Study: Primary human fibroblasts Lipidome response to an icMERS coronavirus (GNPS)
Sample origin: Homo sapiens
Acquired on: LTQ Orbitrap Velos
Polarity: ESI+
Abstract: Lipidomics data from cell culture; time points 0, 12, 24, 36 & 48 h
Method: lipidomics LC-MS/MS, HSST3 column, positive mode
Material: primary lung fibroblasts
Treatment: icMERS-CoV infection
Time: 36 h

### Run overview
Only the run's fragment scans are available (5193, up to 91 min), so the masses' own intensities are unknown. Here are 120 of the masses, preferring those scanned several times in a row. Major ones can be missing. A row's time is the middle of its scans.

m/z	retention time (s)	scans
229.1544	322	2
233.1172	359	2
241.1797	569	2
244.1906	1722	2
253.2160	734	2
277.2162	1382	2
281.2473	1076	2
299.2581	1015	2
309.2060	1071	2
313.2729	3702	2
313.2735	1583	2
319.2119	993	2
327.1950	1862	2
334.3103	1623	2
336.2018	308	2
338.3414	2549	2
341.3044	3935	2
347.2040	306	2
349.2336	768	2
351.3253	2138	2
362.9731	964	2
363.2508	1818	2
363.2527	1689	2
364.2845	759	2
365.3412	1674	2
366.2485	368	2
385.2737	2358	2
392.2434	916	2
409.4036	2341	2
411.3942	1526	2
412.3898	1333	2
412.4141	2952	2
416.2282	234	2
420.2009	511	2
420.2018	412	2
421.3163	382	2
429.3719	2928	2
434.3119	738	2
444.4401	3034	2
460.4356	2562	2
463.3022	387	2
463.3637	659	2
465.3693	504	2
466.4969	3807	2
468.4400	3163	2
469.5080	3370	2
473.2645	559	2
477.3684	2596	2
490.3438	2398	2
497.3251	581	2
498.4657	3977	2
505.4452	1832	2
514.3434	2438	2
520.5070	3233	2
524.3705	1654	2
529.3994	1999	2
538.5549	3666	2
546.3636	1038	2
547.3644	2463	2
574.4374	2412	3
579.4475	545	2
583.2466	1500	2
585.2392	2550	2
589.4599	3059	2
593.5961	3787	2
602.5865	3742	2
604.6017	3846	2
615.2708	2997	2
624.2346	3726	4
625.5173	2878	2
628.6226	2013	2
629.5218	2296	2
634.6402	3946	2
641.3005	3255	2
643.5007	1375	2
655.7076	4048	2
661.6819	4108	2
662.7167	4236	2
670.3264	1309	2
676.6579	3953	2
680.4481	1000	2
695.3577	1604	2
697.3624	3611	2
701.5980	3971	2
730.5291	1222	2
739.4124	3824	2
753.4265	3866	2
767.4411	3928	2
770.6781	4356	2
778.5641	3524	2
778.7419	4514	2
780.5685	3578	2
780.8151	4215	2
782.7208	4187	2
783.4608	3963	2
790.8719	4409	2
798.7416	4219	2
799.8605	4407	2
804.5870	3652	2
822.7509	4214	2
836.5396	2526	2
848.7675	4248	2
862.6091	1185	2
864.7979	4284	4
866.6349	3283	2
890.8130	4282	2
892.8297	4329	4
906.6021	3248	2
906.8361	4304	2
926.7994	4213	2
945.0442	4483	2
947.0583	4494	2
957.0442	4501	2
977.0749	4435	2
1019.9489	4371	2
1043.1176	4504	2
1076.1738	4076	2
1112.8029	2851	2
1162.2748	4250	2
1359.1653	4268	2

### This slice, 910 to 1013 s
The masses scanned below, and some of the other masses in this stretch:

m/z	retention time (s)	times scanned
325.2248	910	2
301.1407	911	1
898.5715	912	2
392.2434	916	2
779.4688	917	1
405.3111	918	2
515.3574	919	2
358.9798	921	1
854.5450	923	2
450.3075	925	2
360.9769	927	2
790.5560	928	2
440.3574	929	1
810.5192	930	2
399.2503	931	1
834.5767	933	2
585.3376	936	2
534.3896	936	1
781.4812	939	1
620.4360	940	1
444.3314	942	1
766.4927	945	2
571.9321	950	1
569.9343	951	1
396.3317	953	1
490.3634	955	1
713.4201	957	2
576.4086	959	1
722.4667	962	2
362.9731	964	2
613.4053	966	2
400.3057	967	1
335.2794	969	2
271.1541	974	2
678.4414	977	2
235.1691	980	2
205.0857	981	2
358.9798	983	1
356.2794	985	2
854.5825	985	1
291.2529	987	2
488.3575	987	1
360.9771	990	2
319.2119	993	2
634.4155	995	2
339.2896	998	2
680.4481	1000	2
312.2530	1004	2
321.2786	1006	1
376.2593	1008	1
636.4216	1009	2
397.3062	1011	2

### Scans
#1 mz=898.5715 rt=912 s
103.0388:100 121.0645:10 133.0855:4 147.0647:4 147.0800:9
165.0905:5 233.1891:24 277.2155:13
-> Likely formula C44H80O17 ([M+NH4]+, ion C44H84NO17+).
Peaks: 103.0388: C4H7O3+ | 121.0645: C8H9O+ | 133.0855: C6H13O3+ | 147.0647: C6H11O4+ | 147.0800: C10H11O+ | 165.0905: C10H13O2+ | 233.1891: C16H25O+ | 277.2155: C18H29O2+
Chance of each structure for C44H80O17 [M+NH4]+: CCCCCCCCc1ccc(OCCOCCOCCOCCOCCOCCOCCOCCOCCOCCOCCOCCOCCOCCOCC(=O)O)cc1: 19% | CC(C)(C)CC(C)(C)c1ccc(OCCOCCOCCOCCOCCOCCOCCOCCOCCOCCOCCOCCOCCOCCOCC(=O)O)cc1 (in silico): 9% | not listed: 72%

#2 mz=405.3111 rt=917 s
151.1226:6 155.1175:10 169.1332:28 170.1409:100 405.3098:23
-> Formula candidates: C24H41N2O3+ 0.67. If right, neutral C24H40N2O3, [M+H]+. Assuming C24H41N2O3+: fragment formulas: 169.1332 C9H17N2O+, 155.1175 C8H15N2O+, 151.1226 C9H15N2+.

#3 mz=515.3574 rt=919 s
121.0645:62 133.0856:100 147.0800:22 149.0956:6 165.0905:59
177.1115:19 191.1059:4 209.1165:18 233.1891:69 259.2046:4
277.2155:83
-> Tentatively CC(C)(C)CC(C)(C)c1ccc(OCCOCCOCCOCCOCCOCCOCCO)cc1 or a related isomer (C28H50O8, [M+H]+).
Peaks: 121.0645: C8H9O+ | 147.0800: C10H11O+ | 149.0956: C10H13O+ | 165.0905: C10H13O2+ | 191.1059: C12H15O2+ | 209.1165: C12H17O3+ | 233.1891: C16H25O+ | 259.2046: C18H27O+ | 277.2155: C18H29O2+
Chance of each structure for C28H50O8 [M+H]+: CC(C)(C)CC(C)(C)c1ccc(OCCOCCOCCOCCOCCOCCOCCO)cc1: 39% | CCCCCCCCc1ccc(OCCOCCOCCOCCOCCOCCOCCO)cc1: 3% | not listed: 58%

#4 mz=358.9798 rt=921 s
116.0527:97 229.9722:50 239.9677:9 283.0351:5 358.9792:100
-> Probably not a sample metabolite as such: aluminium adduct ion, AlC15H8O7S+.

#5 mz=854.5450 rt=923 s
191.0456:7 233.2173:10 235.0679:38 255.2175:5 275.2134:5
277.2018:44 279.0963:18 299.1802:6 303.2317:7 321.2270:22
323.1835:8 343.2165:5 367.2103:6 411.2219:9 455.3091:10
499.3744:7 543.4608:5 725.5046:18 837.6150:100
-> The ion is C42H80NO16+. This scan alone may not settle the call.
Peaks: 277.2018: C14H29O5+ | 299.1802: C23H23+ | 303.2317: C20H31O2+ | 321.2270: C16H33O6+ | 323.1835: C18H27O5+ | 367.2103: C20H31O6+ | 411.2219: C18H35O10+ | 543.4608: C32H63O6+ | 725.5046: C37H73O13+

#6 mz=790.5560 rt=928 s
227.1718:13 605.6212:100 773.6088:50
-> Ion formula probably C42H81NO10P+.
Peaks: 605.6212: C41H81O2+

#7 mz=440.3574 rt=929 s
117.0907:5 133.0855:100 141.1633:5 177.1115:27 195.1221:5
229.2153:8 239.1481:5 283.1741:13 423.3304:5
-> Tentatively CCCCCCCCCCOCCOCCOCCOCCOCCOCCO or a related isomer (C22H46O7, [M+NH4]+). Likely class: Organooxygen compounds.
Peaks: 117.0907: C6H13O2+ | 133.0855: C6H13O3+ | 141.1633: C10H21+ | 177.1115: C8H17O4+ | 195.1221: C8H19O5+ | 229.2153: C14H29O2+ | 239.1481: C10H23O6+ | 283.1741: C12H27O7+ | 423.3304: C22H47O7+ (loss of NH3)
Chance of each structure for C22H46O7 [M+NH4]+: CCCCCCCCCCOCCOCCOCCOCCOCCOCCO: 30% | CC(C)CCCCCCCOCCOCCOCCOCCOCCOCCO: 5% | not listed: 65%

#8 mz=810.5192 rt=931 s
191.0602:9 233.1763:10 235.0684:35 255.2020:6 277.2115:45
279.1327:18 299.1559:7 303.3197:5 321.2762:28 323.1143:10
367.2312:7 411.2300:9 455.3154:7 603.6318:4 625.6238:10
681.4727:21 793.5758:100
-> The ion is C40H76NO15+. This scan alone may not settle the call. Some main peaks are unassigned, so the spectrum may be mixed.

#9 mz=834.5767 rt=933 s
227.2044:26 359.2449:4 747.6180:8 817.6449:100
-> Ion formula probably C40H84NO16+. This scan alone may not settle the call. Some main peaks are unassigned, so the spectrum may be mixed.

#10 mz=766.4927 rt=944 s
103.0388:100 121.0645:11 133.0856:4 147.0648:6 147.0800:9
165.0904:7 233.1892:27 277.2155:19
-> Tentatively CCCCCCCCc1ccc(OCCOCCOCCOCCOCCOCCOCCOCCOCCOCCOCCOCC(=O)O)cc1 or a related isomer (C38H68O14, [M+NH4]+).
Peaks: 103.0388: C4H7O3+ | 121.0645: C8H9O+ | 133.0856: C6H13O3+ | 147.0648: C6H11O4+ | 147.0800: C10H11O+ | 165.0904: C10H13O2+ | 233.1892: C16H25O+ | 277.2155: C18H29O2+
Chance of each structure for C38H68O14 [M+NH4]+: CCCCCCCCc1ccc(OCCOCCOCCOCCOCCOCCOCCOCCOCCOCCOCCOCC(=O)O)cc1: 20% | CC(C)(C)CC(C)(C)c1ccc(OCCOCCOCCOCCOCCOCCOCCOCCOCCOCCOCCOCC(=O)O)cc1 (in silico): 13% | not listed: 67%

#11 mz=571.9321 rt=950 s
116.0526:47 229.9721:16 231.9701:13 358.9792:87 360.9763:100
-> Reads as inorganic or metal-containing ion.

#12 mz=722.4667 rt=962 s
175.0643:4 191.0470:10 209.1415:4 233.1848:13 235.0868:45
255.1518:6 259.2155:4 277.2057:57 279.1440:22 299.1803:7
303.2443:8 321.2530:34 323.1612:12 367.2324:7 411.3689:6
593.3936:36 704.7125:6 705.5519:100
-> The ion is C36H68NO13+. This scan alone may not settle the call.

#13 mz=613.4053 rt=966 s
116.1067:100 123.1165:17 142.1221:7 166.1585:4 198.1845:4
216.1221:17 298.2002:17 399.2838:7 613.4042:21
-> Likely formula C32H56N2O9 ([M+H]+, ion C32H57N2O9+).
Peaks: 116.1067: C6H14NO+ | 123.1165: C9H15+ | 142.1221: C8H16NO+ | 166.1585: C11H20N+ | 198.1845: C12H24NO+ | 216.1221: C10H18NO4+ | 298.2002: C16H28NO4+ | 399.2838: C21H39N2O5+ | 613.4042: precursor

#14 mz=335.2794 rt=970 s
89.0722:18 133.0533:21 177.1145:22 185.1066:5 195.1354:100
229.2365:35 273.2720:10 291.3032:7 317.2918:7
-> The ion is C18H39O5+. This scan alone may not settle the call. Some main peaks are unassigned, so the spectrum may be mixed.

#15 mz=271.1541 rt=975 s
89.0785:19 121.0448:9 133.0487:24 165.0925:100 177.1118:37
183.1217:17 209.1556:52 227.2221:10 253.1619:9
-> The ion is C14H23O5+. This scan alone may not settle the call.

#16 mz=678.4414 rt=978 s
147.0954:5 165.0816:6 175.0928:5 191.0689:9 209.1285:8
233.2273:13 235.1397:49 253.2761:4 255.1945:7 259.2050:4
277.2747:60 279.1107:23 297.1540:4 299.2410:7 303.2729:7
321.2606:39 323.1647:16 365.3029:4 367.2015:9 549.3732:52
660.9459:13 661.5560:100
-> The ion is C34H64NO12+. This scan alone may not settle the call.
Peaks: 191.0689: C11H11O3+ | 233.2273: C17H29+ | 255.1945: C15H27O3+ | 259.2050: C18H27O+ | 279.1107: C14H17NO5+• | 297.1540: C12H25O8+ | 321.2606: C17H37O5+ | 323.1647: C21H23O3+ | 365.3029: C23H41O3+ | 549.3732: C32H53O7+

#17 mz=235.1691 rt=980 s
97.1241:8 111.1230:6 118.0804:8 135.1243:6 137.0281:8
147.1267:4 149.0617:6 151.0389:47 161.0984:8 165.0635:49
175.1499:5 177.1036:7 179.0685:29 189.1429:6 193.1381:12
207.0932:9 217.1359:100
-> The ion is C15H23O2+. This scan alone may not settle the call. Some main peaks are unassigned, so the spectrum may be mixed.

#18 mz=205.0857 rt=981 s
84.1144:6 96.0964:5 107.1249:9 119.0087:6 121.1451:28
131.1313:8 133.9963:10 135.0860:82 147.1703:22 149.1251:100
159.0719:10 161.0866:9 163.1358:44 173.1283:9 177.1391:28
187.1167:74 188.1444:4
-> The ion is C12H13O3+. This scan alone may not settle the call. Some main peaks are unassigned, so the spectrum may be mixed.

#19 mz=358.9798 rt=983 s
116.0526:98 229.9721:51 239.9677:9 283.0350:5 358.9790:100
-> Probably not a sample metabolite as such: aluminium adduct ion, AlC15H8O7S+.

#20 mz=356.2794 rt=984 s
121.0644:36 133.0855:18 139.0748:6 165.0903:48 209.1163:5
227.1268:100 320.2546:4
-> Tentatively CC(C)(C)CC(C)(C)c1ccc(OCCOCCOCCO)cc1 or a related isomer (C20H34O4, [M+NH4]+). Likely class: Benzene and substituted derivatives.
Peaks: 121.0644: C8H9O+ | 139.0748: C8H11O2+ | 165.0903: C10H13O2+ | 227.1268: C12H19O4+
Chance of each structure for C20H34O4 [M+NH4]+: CC(C)(C)CC(C)(C)c1ccc(OCCOCCOCCO)cc1: 38% | CCCCCC(C)(C)c1ccc(OCCOCCOCCO)cc1: 6% | not listed: 56%

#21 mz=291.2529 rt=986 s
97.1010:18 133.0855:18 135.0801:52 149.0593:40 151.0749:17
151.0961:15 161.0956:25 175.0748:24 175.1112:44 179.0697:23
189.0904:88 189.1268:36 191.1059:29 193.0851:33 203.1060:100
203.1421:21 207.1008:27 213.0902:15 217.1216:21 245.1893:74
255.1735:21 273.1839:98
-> Not annotated.

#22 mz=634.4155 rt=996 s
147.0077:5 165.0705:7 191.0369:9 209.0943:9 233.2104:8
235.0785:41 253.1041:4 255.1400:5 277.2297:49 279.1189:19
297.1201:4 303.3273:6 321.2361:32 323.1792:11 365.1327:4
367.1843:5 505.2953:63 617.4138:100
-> The ion is C32H60NO11+. This scan alone may not settle the call. Some main peaks are unassigned, so the spectrum may be mixed.

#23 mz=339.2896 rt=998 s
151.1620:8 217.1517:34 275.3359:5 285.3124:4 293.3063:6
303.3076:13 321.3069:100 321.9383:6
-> The ion is C21H39O3+. This scan alone may not settle the call. Some main peaks are unassigned, so the spectrum may be mixed.

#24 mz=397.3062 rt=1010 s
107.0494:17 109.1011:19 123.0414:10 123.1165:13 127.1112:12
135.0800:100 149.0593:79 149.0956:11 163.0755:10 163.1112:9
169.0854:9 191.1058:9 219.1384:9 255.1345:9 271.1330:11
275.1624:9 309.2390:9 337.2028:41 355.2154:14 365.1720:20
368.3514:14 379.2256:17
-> Low-mass fragments fit 123.1165 C9H15+, 109.1011 C8H13+.

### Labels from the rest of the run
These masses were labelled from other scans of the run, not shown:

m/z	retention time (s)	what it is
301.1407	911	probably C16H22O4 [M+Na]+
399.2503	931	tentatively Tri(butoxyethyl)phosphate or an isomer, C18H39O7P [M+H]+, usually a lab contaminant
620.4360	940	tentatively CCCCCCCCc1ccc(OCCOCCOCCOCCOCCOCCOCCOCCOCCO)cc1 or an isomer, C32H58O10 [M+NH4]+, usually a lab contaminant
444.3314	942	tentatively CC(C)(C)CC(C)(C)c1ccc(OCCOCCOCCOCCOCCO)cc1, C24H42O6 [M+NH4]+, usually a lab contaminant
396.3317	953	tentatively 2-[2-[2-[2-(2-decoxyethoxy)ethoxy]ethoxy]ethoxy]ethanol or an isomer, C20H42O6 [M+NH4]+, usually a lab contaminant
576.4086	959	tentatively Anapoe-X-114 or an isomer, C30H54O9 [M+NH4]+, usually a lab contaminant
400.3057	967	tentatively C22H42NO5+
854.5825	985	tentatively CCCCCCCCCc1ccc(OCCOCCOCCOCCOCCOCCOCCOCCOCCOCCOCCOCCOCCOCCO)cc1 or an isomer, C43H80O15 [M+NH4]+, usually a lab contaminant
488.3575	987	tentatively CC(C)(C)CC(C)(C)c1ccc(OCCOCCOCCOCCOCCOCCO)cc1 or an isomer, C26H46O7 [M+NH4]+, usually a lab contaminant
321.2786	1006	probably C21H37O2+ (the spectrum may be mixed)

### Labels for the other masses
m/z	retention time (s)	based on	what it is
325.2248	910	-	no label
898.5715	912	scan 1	probably C44H80O17 [M+NH4]+, in a PEG-type series, so probably a contaminant
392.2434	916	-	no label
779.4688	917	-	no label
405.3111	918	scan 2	no label
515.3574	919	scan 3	tentatively CC(C)(C)CC(C)(C)c1ccc(OCCOCCOCCOCCOCCOCCOCCO)cc1 or an isomer, C28H50O8 [M+H]+, usually a lab contaminant
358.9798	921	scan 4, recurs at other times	probably an aluminium adduct ion (perhaps background, or a peak's tail)
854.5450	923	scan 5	probably C42H80NO16+, in a PEG-type series, so probably a contaminant
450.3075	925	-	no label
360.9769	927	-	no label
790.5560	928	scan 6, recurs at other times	tentatively C42H81NO10P+ (perhaps background, or a peak's tail)
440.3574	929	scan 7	tentatively CCCCCCCCCCOCCOCCOCCOCCOCCOCCO or an isomer, C22H46O7 [M+NH4]+, usually a lab contaminant
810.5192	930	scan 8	probably C40H76NO15+ (the spectrum may be mixed), in a PEG-type series, so probably a contaminant
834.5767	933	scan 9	tentatively C40H84NO16+ (the spectrum may be mixed)
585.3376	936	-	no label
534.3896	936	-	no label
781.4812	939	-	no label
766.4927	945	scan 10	tentatively CCCCCCCCc1ccc(OCCOCCOCCOCCOCCOCCOCCOCCOCCOCCOCCOCC(=O)O)cc1 or an isomer, C38H68O14 [M+NH4]+, usually a lab contaminant
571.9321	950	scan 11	probably an inorganic or metal-containing ion
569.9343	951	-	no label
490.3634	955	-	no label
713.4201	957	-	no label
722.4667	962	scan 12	probably C36H68NO13+, in a PEG-type series, so probably a contaminant
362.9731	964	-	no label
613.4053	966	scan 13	probably C32H56N2O9 [M+H]+
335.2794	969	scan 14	probably C18H39O5+ (the spectrum may be mixed)
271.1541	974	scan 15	probably C14H23O5+
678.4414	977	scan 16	probably C34H64NO12+, in a PEG-type series, so probably a contaminant
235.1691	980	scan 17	probably C15H23O2+ (the spectrum may be mixed)
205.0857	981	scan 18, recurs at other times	probably C12H13O3+ (the spectrum may be mixed) (perhaps background, or a peak's tail)
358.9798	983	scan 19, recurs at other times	probably an aluminium adduct ion (perhaps background, or a peak's tail)
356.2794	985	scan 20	tentatively CC(C)(C)CC(C)(C)c1ccc(OCCOCCOCCO)cc1 or an isomer, C20H34O4 [M+NH4]+, usually a lab contaminant
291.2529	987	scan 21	no label
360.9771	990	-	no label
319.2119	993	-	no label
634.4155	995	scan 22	probably C32H60NO11+ (the spectrum may be mixed), in a PEG-type series, so probably a contaminant
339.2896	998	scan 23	probably C21H39O3+ (the spectrum may be mixed)
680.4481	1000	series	probably an ethoxylated polymer, one of a series 44.026 Da apart in neutral mass
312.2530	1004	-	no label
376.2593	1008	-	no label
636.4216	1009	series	probably an ethoxylated polymer, one of a series 44.026 Da apart in neutral mass
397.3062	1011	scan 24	no label